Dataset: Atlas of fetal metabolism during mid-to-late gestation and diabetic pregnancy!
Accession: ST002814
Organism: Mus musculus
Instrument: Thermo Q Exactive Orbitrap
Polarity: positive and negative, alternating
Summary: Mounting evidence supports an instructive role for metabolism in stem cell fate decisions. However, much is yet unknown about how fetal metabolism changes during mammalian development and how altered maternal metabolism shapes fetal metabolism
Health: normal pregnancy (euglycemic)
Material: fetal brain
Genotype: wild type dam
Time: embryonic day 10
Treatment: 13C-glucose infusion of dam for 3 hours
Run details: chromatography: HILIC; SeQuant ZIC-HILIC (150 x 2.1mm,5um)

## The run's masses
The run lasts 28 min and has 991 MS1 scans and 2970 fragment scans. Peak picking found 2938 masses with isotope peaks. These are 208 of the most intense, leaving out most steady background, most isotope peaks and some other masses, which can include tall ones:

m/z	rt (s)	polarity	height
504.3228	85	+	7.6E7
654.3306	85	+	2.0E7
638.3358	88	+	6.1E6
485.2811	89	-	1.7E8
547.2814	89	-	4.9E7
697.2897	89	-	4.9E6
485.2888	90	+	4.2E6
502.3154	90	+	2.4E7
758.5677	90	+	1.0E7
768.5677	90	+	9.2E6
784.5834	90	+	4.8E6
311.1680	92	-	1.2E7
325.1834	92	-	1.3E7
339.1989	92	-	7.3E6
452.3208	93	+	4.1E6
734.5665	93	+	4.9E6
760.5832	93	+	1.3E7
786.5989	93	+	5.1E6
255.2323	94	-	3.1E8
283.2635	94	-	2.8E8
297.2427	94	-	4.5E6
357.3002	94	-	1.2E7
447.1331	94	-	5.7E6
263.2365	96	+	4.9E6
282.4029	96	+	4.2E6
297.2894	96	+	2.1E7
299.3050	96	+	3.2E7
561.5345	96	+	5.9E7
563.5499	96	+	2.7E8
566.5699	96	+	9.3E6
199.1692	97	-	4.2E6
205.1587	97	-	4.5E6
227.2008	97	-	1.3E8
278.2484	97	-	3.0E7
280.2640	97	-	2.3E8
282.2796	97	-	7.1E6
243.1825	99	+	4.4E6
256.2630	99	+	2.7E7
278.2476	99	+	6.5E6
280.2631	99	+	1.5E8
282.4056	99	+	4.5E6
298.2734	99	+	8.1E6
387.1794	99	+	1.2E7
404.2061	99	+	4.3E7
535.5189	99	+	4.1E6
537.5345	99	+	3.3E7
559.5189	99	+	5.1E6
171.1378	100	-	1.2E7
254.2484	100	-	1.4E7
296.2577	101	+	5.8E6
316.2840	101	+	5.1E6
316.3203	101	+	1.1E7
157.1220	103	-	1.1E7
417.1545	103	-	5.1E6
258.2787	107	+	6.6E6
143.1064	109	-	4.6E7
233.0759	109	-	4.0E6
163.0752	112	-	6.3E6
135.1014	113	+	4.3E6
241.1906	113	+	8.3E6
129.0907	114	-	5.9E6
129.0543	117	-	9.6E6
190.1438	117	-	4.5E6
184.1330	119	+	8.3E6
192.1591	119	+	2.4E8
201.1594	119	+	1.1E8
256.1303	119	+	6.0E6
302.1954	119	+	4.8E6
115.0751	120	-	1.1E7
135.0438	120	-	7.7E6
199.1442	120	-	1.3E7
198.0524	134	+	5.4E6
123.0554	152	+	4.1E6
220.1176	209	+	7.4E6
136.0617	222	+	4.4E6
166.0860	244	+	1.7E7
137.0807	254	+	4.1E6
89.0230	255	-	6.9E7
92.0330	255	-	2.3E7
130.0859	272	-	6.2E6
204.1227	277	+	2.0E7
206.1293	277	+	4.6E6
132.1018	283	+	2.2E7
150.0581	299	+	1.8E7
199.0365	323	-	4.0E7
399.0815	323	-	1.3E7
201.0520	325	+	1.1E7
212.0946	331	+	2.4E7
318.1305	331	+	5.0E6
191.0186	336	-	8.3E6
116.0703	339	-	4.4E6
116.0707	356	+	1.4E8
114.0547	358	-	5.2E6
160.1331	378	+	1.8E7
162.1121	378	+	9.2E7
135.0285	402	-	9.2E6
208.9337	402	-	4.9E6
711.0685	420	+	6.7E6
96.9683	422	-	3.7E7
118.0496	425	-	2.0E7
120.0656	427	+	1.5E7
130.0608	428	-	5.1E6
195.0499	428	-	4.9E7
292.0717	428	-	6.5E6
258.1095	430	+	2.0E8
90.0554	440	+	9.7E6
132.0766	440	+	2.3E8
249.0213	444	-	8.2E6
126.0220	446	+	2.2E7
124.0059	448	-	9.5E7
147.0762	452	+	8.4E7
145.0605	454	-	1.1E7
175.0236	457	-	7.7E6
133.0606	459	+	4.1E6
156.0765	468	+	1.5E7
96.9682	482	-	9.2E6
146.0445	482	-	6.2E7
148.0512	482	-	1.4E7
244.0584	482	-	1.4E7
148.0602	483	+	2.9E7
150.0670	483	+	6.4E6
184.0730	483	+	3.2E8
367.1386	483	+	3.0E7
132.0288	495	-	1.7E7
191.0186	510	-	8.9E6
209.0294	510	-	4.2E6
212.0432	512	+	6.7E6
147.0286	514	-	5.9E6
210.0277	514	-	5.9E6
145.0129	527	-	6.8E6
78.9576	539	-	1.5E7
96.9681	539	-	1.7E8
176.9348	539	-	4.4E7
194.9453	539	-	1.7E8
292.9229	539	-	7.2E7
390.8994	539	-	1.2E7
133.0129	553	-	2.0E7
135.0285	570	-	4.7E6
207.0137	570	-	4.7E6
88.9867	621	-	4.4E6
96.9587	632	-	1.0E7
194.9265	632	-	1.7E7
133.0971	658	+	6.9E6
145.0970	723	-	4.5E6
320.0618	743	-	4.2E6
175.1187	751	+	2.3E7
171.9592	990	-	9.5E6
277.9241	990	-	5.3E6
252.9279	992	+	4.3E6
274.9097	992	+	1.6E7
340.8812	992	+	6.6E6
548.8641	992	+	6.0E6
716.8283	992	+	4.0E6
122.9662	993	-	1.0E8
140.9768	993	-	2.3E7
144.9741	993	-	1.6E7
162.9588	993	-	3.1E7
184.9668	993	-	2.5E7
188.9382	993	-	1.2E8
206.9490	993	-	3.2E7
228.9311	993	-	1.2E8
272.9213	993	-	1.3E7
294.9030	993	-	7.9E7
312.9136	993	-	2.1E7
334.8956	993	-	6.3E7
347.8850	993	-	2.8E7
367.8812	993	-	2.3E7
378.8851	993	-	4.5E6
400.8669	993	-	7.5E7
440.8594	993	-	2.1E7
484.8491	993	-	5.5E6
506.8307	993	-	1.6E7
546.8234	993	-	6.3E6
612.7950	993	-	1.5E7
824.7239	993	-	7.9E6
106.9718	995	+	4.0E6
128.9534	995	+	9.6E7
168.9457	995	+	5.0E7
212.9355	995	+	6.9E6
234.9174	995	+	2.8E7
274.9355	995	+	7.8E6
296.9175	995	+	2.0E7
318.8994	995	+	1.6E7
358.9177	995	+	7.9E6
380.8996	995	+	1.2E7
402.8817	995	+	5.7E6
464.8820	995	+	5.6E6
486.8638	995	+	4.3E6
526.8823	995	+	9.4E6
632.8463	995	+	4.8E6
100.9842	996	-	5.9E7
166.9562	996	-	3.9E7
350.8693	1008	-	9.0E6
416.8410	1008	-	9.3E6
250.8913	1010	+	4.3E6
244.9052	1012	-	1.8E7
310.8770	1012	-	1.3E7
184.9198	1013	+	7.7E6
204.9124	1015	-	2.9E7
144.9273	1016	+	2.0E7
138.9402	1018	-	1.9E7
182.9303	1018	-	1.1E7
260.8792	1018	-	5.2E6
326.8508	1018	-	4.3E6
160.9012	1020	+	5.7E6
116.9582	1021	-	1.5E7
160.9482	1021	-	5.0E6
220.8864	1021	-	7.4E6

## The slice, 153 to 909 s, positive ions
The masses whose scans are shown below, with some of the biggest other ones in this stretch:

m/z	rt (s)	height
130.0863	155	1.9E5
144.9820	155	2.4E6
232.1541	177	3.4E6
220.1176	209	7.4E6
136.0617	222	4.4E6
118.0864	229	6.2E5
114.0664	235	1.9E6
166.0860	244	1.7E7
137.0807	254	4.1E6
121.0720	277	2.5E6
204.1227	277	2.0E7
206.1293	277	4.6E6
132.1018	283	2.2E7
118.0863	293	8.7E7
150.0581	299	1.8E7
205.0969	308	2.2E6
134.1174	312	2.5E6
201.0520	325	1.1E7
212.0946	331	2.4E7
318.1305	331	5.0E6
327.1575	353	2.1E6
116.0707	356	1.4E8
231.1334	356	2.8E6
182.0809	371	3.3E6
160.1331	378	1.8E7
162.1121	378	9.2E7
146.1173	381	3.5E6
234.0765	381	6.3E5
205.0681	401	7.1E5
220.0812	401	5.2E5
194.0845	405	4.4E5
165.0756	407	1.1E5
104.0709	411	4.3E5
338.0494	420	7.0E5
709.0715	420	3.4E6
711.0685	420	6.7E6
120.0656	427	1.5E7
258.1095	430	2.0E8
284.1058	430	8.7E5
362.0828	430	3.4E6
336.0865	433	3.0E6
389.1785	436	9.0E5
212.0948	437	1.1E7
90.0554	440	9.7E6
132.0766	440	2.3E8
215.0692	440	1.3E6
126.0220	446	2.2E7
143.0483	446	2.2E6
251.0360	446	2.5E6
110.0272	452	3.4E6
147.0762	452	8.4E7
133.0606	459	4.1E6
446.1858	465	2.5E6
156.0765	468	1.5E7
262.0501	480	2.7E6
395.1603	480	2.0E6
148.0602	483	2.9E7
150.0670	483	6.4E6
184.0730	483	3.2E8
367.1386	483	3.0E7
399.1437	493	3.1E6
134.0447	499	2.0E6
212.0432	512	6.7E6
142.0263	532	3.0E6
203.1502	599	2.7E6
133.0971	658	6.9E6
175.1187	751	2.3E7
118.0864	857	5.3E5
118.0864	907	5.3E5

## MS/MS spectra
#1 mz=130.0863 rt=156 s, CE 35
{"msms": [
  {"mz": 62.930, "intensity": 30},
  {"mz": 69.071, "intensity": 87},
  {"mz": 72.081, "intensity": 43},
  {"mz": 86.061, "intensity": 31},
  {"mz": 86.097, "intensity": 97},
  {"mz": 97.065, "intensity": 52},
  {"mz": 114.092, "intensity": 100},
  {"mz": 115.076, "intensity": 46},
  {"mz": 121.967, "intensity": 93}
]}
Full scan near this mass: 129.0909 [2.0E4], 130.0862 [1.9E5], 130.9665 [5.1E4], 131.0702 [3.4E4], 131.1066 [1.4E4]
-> Ion formula C6H12NO2+; adduct and structure open.

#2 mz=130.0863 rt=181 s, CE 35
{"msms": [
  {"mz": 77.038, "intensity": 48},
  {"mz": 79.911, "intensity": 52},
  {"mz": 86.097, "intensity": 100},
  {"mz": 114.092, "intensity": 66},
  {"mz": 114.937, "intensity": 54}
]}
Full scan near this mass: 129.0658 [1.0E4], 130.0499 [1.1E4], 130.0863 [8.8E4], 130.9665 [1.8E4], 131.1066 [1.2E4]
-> Ion formula C6H12NO2+; adduct and structure open.

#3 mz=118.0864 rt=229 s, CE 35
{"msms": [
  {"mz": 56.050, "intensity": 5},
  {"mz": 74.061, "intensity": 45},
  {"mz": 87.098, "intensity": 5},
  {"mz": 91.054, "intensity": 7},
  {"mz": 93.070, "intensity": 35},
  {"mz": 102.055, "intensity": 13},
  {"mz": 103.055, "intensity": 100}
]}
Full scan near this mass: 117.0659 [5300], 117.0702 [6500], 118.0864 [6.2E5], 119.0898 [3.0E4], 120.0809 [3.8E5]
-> Ion formula C5H12NO2+; adduct and structure open. May be an in-source fragment. Much of the strong signal is not assigned to this ion.

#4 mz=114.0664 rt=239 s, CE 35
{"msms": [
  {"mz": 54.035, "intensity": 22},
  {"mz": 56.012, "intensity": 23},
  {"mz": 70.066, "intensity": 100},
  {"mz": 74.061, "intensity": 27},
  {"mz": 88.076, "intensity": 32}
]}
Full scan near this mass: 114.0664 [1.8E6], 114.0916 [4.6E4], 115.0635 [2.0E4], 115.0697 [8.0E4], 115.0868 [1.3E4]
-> Ion formula C4H8N3O+; adduct and structure open. This scan alone may not settle the call.

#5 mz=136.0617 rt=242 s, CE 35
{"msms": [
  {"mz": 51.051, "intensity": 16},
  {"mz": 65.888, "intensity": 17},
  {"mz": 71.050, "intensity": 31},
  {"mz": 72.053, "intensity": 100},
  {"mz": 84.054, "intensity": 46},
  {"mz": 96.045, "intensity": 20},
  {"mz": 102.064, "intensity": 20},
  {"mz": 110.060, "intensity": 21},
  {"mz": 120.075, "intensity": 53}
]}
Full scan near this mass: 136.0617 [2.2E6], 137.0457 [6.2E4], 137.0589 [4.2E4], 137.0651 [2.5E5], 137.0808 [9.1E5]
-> Ion formula probably C5H6N5+. This scan alone may not settle the call. Much of the strong signal is not assigned to this ion.

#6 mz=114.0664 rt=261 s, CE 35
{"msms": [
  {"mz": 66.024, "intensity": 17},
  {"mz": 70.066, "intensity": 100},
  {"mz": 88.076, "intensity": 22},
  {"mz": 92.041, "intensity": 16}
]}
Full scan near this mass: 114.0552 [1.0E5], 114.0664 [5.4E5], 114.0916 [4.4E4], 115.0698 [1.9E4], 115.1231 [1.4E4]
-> Ion formula probably C4H8N3O+. This scan alone may not settle the call.

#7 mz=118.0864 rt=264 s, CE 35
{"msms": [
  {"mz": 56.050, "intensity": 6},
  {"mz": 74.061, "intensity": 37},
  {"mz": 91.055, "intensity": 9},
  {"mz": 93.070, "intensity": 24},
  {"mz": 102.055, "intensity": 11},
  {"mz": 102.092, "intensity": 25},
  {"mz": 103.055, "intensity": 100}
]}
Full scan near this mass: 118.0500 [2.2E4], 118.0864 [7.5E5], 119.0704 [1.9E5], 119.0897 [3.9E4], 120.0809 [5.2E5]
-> Ion formula C5H12NO2+; adduct and structure open. Much of the strong signal is not assigned to this ion.

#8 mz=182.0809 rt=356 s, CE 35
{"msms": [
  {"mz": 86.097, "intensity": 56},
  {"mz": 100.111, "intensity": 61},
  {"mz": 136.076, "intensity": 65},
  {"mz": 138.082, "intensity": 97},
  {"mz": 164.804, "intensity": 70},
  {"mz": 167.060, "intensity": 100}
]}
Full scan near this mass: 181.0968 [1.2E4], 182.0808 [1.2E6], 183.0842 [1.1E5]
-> Ion formula C9H12NO3+; adduct and structure open. Much of the strong signal is not assigned to this ion.

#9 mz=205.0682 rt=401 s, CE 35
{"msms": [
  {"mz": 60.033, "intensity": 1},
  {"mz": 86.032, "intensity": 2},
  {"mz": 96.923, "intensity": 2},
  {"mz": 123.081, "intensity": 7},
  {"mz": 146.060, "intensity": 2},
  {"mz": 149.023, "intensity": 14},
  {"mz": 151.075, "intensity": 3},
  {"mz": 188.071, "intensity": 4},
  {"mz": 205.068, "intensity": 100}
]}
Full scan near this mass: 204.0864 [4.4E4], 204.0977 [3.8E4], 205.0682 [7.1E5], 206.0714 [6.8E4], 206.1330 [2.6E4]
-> Ion formula C6H14NaO6+; adduct and structure open. This ion alone may not settle the call.

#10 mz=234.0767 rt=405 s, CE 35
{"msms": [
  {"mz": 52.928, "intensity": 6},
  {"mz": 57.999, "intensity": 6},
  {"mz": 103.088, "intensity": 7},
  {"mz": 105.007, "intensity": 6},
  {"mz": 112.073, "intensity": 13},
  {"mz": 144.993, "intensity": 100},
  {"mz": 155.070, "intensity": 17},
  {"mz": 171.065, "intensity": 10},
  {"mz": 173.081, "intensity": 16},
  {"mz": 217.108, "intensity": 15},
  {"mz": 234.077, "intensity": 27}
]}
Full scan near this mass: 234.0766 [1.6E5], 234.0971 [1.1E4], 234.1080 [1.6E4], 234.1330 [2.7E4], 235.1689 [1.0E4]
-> Likely formula C7H17NO4S ([M+Na]+, ion C7H17NNaO4S+). Class: Organic sulfonic acids and derivatives. This scan alone may not settle the call.
Peaks:
- 112.073 = C4H11NNaO+
- 144.993 = C3H6NaO3S+
- 234.077 = precursor
Possible structures for C7H17NO4S [M+Na]+ (probability):
- C[N+](C)(CCO)CCCS(=O)(=O)[O-], p=48%
- something else, p=52%

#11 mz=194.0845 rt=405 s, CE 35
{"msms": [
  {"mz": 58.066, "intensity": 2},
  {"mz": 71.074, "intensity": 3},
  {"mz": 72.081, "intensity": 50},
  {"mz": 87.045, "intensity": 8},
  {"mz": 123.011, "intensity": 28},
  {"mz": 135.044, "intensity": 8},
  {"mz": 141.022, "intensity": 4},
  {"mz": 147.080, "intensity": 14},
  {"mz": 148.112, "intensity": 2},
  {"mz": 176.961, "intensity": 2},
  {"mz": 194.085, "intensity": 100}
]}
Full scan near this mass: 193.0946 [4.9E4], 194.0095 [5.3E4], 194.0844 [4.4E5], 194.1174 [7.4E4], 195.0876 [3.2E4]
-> Ion formula probably C7H16NO3S+.
Peaks:
- 72.081 = C4H10N+
- 87.045 = C4H7O2+
- 123.011 = C3H7O3S+
- 194.085 = precursor

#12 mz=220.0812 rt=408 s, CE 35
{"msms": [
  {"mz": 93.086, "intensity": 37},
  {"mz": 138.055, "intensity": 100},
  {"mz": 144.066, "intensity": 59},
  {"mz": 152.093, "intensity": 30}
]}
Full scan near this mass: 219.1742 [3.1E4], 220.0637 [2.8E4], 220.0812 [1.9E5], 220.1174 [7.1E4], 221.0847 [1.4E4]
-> Ion formula probably C8H14NO6+.
Peaks:
- 138.055 = C7H8NO2+
- 144.066 = C6H10NO3+
Possible structures for C8H15NO7 [M+H-H2O]+ (probability):
- O=C(CO)NC1C(O)OC(CO)C(O)C1O, p=12%
- something else, p=88%

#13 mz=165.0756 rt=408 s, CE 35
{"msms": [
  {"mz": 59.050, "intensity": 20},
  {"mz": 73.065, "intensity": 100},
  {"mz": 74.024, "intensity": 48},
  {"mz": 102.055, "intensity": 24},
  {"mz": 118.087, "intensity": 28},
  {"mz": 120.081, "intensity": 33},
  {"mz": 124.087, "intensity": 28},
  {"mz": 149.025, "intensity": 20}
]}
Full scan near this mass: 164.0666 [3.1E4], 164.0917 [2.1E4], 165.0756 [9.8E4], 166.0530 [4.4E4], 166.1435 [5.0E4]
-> Low-mass fragments fit 102.055 C4H8NO2+, 73.065 C4H9O+, 59.050 C3H7O+.

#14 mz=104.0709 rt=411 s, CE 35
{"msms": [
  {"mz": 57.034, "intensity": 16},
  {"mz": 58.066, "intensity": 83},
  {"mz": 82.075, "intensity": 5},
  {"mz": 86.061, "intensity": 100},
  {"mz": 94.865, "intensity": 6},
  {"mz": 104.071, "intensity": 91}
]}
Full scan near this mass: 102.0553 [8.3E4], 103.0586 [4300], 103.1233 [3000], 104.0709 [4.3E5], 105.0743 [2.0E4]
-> Tentatively 3-aminoisobutanoic acid, CC(CN)C(=O)O (C4H9NO2, [M+H]+).
Peaks:
- 57.034 = C3H5O+
- 58.066 = C3H8N+
- 86.061 = C4H8NO+
- 104.071 = precursor
Possible structures for C4H9NO2 [M+H]+ (probability):
- 3-aminoisobutanoic acid, CC(CN)C(=O)O, p=69%
- something else, p=31%

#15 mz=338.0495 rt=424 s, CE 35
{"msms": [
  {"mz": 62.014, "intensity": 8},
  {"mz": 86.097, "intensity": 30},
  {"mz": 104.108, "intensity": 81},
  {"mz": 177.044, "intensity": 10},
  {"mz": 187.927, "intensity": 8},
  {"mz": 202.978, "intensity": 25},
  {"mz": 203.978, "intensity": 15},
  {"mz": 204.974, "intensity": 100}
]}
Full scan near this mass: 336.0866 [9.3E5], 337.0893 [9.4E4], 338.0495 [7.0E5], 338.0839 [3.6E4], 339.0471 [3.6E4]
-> Low-mass fragments fit 104.108 C5H14NO+, 86.097 C5H12N+. Often a marker: 104.108 (choline), 86.097 (leucine or isoleucine immonium); isomers are possible.

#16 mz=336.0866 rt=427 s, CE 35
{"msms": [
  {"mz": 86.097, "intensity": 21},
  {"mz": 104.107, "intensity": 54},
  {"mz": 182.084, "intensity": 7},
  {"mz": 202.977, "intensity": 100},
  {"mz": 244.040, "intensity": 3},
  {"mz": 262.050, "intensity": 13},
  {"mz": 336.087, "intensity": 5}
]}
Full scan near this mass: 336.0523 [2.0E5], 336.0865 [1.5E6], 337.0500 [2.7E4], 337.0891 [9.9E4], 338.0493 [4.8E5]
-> Low-mass fragments fit 104.107 C5H14NO+, 86.097 C5H12N+. Often a marker: 104.107 (choline); isomers are possible. Formula candidates: C14H19NNaO5S+, score 0.21.

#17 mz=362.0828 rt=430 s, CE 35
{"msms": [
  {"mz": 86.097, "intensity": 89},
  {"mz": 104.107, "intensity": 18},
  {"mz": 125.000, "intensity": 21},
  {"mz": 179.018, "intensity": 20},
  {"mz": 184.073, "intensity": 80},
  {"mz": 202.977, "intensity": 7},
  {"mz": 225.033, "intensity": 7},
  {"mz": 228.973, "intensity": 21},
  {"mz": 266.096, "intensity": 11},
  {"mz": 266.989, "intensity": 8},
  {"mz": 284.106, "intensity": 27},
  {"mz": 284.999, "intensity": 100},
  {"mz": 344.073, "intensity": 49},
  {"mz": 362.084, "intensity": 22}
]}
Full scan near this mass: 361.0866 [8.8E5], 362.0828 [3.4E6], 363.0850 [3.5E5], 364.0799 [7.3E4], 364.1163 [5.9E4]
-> Precursor loses H2O to 344.073. Low-mass fragments fit 104.107 C5H14NO+, 86.097 C5H12N+. Often a marker: 104.107 (choline); isomers are possible.

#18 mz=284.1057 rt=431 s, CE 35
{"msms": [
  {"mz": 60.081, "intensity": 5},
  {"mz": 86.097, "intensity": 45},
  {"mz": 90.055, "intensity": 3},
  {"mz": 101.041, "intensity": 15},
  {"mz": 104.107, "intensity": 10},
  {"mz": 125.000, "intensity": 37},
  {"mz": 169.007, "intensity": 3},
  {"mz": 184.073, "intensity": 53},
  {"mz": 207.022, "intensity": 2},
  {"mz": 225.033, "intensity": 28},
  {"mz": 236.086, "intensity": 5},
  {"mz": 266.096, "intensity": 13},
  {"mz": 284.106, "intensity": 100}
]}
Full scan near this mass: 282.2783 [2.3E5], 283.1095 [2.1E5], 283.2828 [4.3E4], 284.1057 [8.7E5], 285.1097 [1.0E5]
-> Precursor loses H2O to 266.096, C3H9N to 225.033. Low-mass fragments fit 104.107 C5H14NO+, 90.055 C3H8NO2+, 86.097 C5H12N+, 60.081 C3H10N+. Often a marker: 104.107 (choline); isomers are possible.

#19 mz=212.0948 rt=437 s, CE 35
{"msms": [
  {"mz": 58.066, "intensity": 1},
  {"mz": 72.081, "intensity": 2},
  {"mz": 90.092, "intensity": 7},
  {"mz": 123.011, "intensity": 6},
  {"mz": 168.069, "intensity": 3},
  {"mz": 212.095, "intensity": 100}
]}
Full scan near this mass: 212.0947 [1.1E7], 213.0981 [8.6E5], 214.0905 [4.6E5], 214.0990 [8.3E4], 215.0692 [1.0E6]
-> Ion formula C7H18NO4S+; adduct and structure open. Class: Organic sulfonic acids and derivatives.
Peaks:
- 58.066 = C3H8N+
- 72.081 = C4H10N+
- 90.092 = C4H12NO+
- 123.011 = C3H7O3S+
- 168.069 = C5H14NO3S+
- 212.095 = precursor

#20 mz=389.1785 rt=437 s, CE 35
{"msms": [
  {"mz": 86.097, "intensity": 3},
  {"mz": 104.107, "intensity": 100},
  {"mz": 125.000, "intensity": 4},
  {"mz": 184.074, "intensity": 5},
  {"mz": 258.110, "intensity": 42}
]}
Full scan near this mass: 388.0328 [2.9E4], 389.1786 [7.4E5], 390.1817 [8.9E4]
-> Low-mass fragments fit 104.107 C5H14NO+. Often a marker: 104.107 (choline); isomers are possible. Formula candidates: C17H26N4NaO5+, score 0.10.

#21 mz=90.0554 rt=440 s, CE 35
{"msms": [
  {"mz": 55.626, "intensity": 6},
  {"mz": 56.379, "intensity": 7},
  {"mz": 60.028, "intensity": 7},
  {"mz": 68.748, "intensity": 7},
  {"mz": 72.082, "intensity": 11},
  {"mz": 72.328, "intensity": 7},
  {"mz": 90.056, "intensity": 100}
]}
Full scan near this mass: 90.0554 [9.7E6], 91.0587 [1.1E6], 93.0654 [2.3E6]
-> Ion formula C3H8NO2+; adduct and structure open. May be an in-source fragment.

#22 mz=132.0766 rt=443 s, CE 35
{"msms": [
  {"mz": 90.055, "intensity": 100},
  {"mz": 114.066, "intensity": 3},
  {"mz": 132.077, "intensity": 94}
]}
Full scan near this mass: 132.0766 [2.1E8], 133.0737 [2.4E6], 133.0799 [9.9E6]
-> Likely Creatine, CN(CC(=O)O)C(=N)N (C4H9N3O2, [M+H]+). Class: Carboxylic acids and derivatives.
Peaks:
- 90.055 = C3H8NO2+
- 132.077 = precursor
Possible structures for C4H9N3O2 [M+H]+ (probability):
- Creatine, CN(CC(=O)O)C(=N)N, p=85%
- something else, p=15%

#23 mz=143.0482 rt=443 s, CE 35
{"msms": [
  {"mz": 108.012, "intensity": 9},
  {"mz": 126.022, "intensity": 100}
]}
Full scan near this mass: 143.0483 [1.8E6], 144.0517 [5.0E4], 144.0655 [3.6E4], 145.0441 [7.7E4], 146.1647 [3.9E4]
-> Likely Taurine, NCCS(=O)(=O)O (C2H7NO3S, [M+NH4]+).
Peaks:
- 108.012 = C2H6NO2S+
- 126.022 = C2H8NO3S+
Possible structures for C2H7NO3S [M+NH4]+ (probability):
- Taurine, NCCS(=O)(=O)O, p=78%
- something else, p=22%

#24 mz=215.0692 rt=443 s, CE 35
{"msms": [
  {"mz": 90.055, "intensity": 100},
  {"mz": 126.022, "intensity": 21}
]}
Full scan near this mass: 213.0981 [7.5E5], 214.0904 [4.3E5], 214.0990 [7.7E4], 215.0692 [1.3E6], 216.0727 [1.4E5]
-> Low-mass fragments fit 90.055 C3H8NO2+. Formula candidates: C5H15N2O5S+, score 0.20.

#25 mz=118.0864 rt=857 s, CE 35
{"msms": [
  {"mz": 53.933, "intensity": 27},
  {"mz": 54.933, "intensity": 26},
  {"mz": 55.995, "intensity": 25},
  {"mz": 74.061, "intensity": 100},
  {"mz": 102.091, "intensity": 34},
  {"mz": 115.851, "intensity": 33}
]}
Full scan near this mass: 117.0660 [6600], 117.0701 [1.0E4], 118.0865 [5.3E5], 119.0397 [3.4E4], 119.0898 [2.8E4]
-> Ion formula probably C5H12NO2+.

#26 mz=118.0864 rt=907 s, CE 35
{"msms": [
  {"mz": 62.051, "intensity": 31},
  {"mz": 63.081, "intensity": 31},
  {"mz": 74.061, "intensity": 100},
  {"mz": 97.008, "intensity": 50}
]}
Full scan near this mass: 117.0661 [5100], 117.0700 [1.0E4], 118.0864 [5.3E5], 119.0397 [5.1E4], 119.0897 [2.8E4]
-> Ion formula C5H12NO2+; adduct and structure open.

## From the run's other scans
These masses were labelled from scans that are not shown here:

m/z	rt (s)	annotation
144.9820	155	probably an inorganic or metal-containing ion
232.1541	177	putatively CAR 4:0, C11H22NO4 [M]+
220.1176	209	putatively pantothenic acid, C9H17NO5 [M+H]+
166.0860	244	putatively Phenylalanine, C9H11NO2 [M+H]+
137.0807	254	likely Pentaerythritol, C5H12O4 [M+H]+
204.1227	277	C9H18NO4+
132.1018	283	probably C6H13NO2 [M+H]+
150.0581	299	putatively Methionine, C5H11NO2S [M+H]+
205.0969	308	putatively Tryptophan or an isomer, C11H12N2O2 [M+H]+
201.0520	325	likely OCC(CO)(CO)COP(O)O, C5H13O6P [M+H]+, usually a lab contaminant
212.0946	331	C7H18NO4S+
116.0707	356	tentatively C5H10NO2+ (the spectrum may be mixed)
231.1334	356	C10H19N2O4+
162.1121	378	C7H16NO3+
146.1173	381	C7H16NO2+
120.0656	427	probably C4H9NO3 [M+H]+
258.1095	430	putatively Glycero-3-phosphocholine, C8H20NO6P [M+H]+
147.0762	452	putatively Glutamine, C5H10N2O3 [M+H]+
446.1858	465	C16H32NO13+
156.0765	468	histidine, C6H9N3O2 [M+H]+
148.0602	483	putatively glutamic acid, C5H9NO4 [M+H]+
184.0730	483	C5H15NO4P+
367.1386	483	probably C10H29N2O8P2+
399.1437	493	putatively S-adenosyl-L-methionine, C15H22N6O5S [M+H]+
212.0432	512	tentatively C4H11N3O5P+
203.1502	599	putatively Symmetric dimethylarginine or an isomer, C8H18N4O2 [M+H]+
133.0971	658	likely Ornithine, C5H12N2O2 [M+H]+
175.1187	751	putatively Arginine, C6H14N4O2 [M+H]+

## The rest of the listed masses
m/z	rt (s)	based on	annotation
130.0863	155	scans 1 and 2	probably C6H12NO2+
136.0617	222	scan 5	tentatively C5H6N5+ (the spectrum may be mixed)
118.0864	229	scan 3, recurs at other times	probably C5H12NO2+ (the spectrum may be mixed) (perhaps background, or a peak's tail)
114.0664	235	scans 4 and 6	probably C4H8N3O+
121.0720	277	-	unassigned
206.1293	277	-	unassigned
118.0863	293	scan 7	probably C5H12NO2+ (the spectrum may be mixed)
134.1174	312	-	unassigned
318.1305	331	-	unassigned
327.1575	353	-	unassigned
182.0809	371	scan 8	probably C9H12NO3+ (the spectrum may be mixed)
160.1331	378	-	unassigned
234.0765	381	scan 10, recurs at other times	probably C7H17NO4S [M+Na]+ (perhaps background, or a peak's tail)
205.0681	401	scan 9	probably C6H14NaO6+
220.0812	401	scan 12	tentatively C8H14NO6+
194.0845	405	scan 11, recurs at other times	tentatively C7H16NO3S+ (perhaps background, or a peak's tail)
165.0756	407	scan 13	unassigned
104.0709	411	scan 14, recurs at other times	tentatively 3-aminoisobutanoic acid, C4H9NO2 [M+H]+ (perhaps background, or a peak's tail)
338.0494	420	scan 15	unassigned
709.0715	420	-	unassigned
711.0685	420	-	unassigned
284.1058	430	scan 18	unassigned
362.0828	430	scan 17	unassigned
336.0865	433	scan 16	unassigned
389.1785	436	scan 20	unassigned
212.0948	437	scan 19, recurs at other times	C7H18NO4S+ (perhaps background, or a peak's tail)
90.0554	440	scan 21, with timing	C3H8NO2+, probably an in-source fragment of the molecule that gives 132.0766 (likely Creatine)
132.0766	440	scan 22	likely Creatine, C4H9N3O2 [M+H]+
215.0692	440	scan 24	unassigned
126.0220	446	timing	probably [M+H]+ of the molecule that gives 143.0483 (likely Taurine)
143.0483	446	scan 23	likely Taurine, C2H7NO3S [M+NH4]+
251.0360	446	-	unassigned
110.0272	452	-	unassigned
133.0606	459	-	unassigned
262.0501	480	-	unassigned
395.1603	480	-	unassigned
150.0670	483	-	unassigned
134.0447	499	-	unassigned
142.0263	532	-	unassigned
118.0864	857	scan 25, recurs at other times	tentatively C5H12NO2+ (perhaps background, or a peak's tail)
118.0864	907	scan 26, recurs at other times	probably C5H12NO2+ (perhaps background, or a peak's tail)

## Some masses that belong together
- At 440 s, 2 masses probably come from one molecule, likely Creatine (C4H9N3O2): 132.0766 [M+H]+ and 90.0554 fragment.
- At 446 s, 2 masses probably come from one molecule, likely Taurine (C2H7NO3S): 143.0483 [M+NH4]+ and 126.0220 [M+H]+.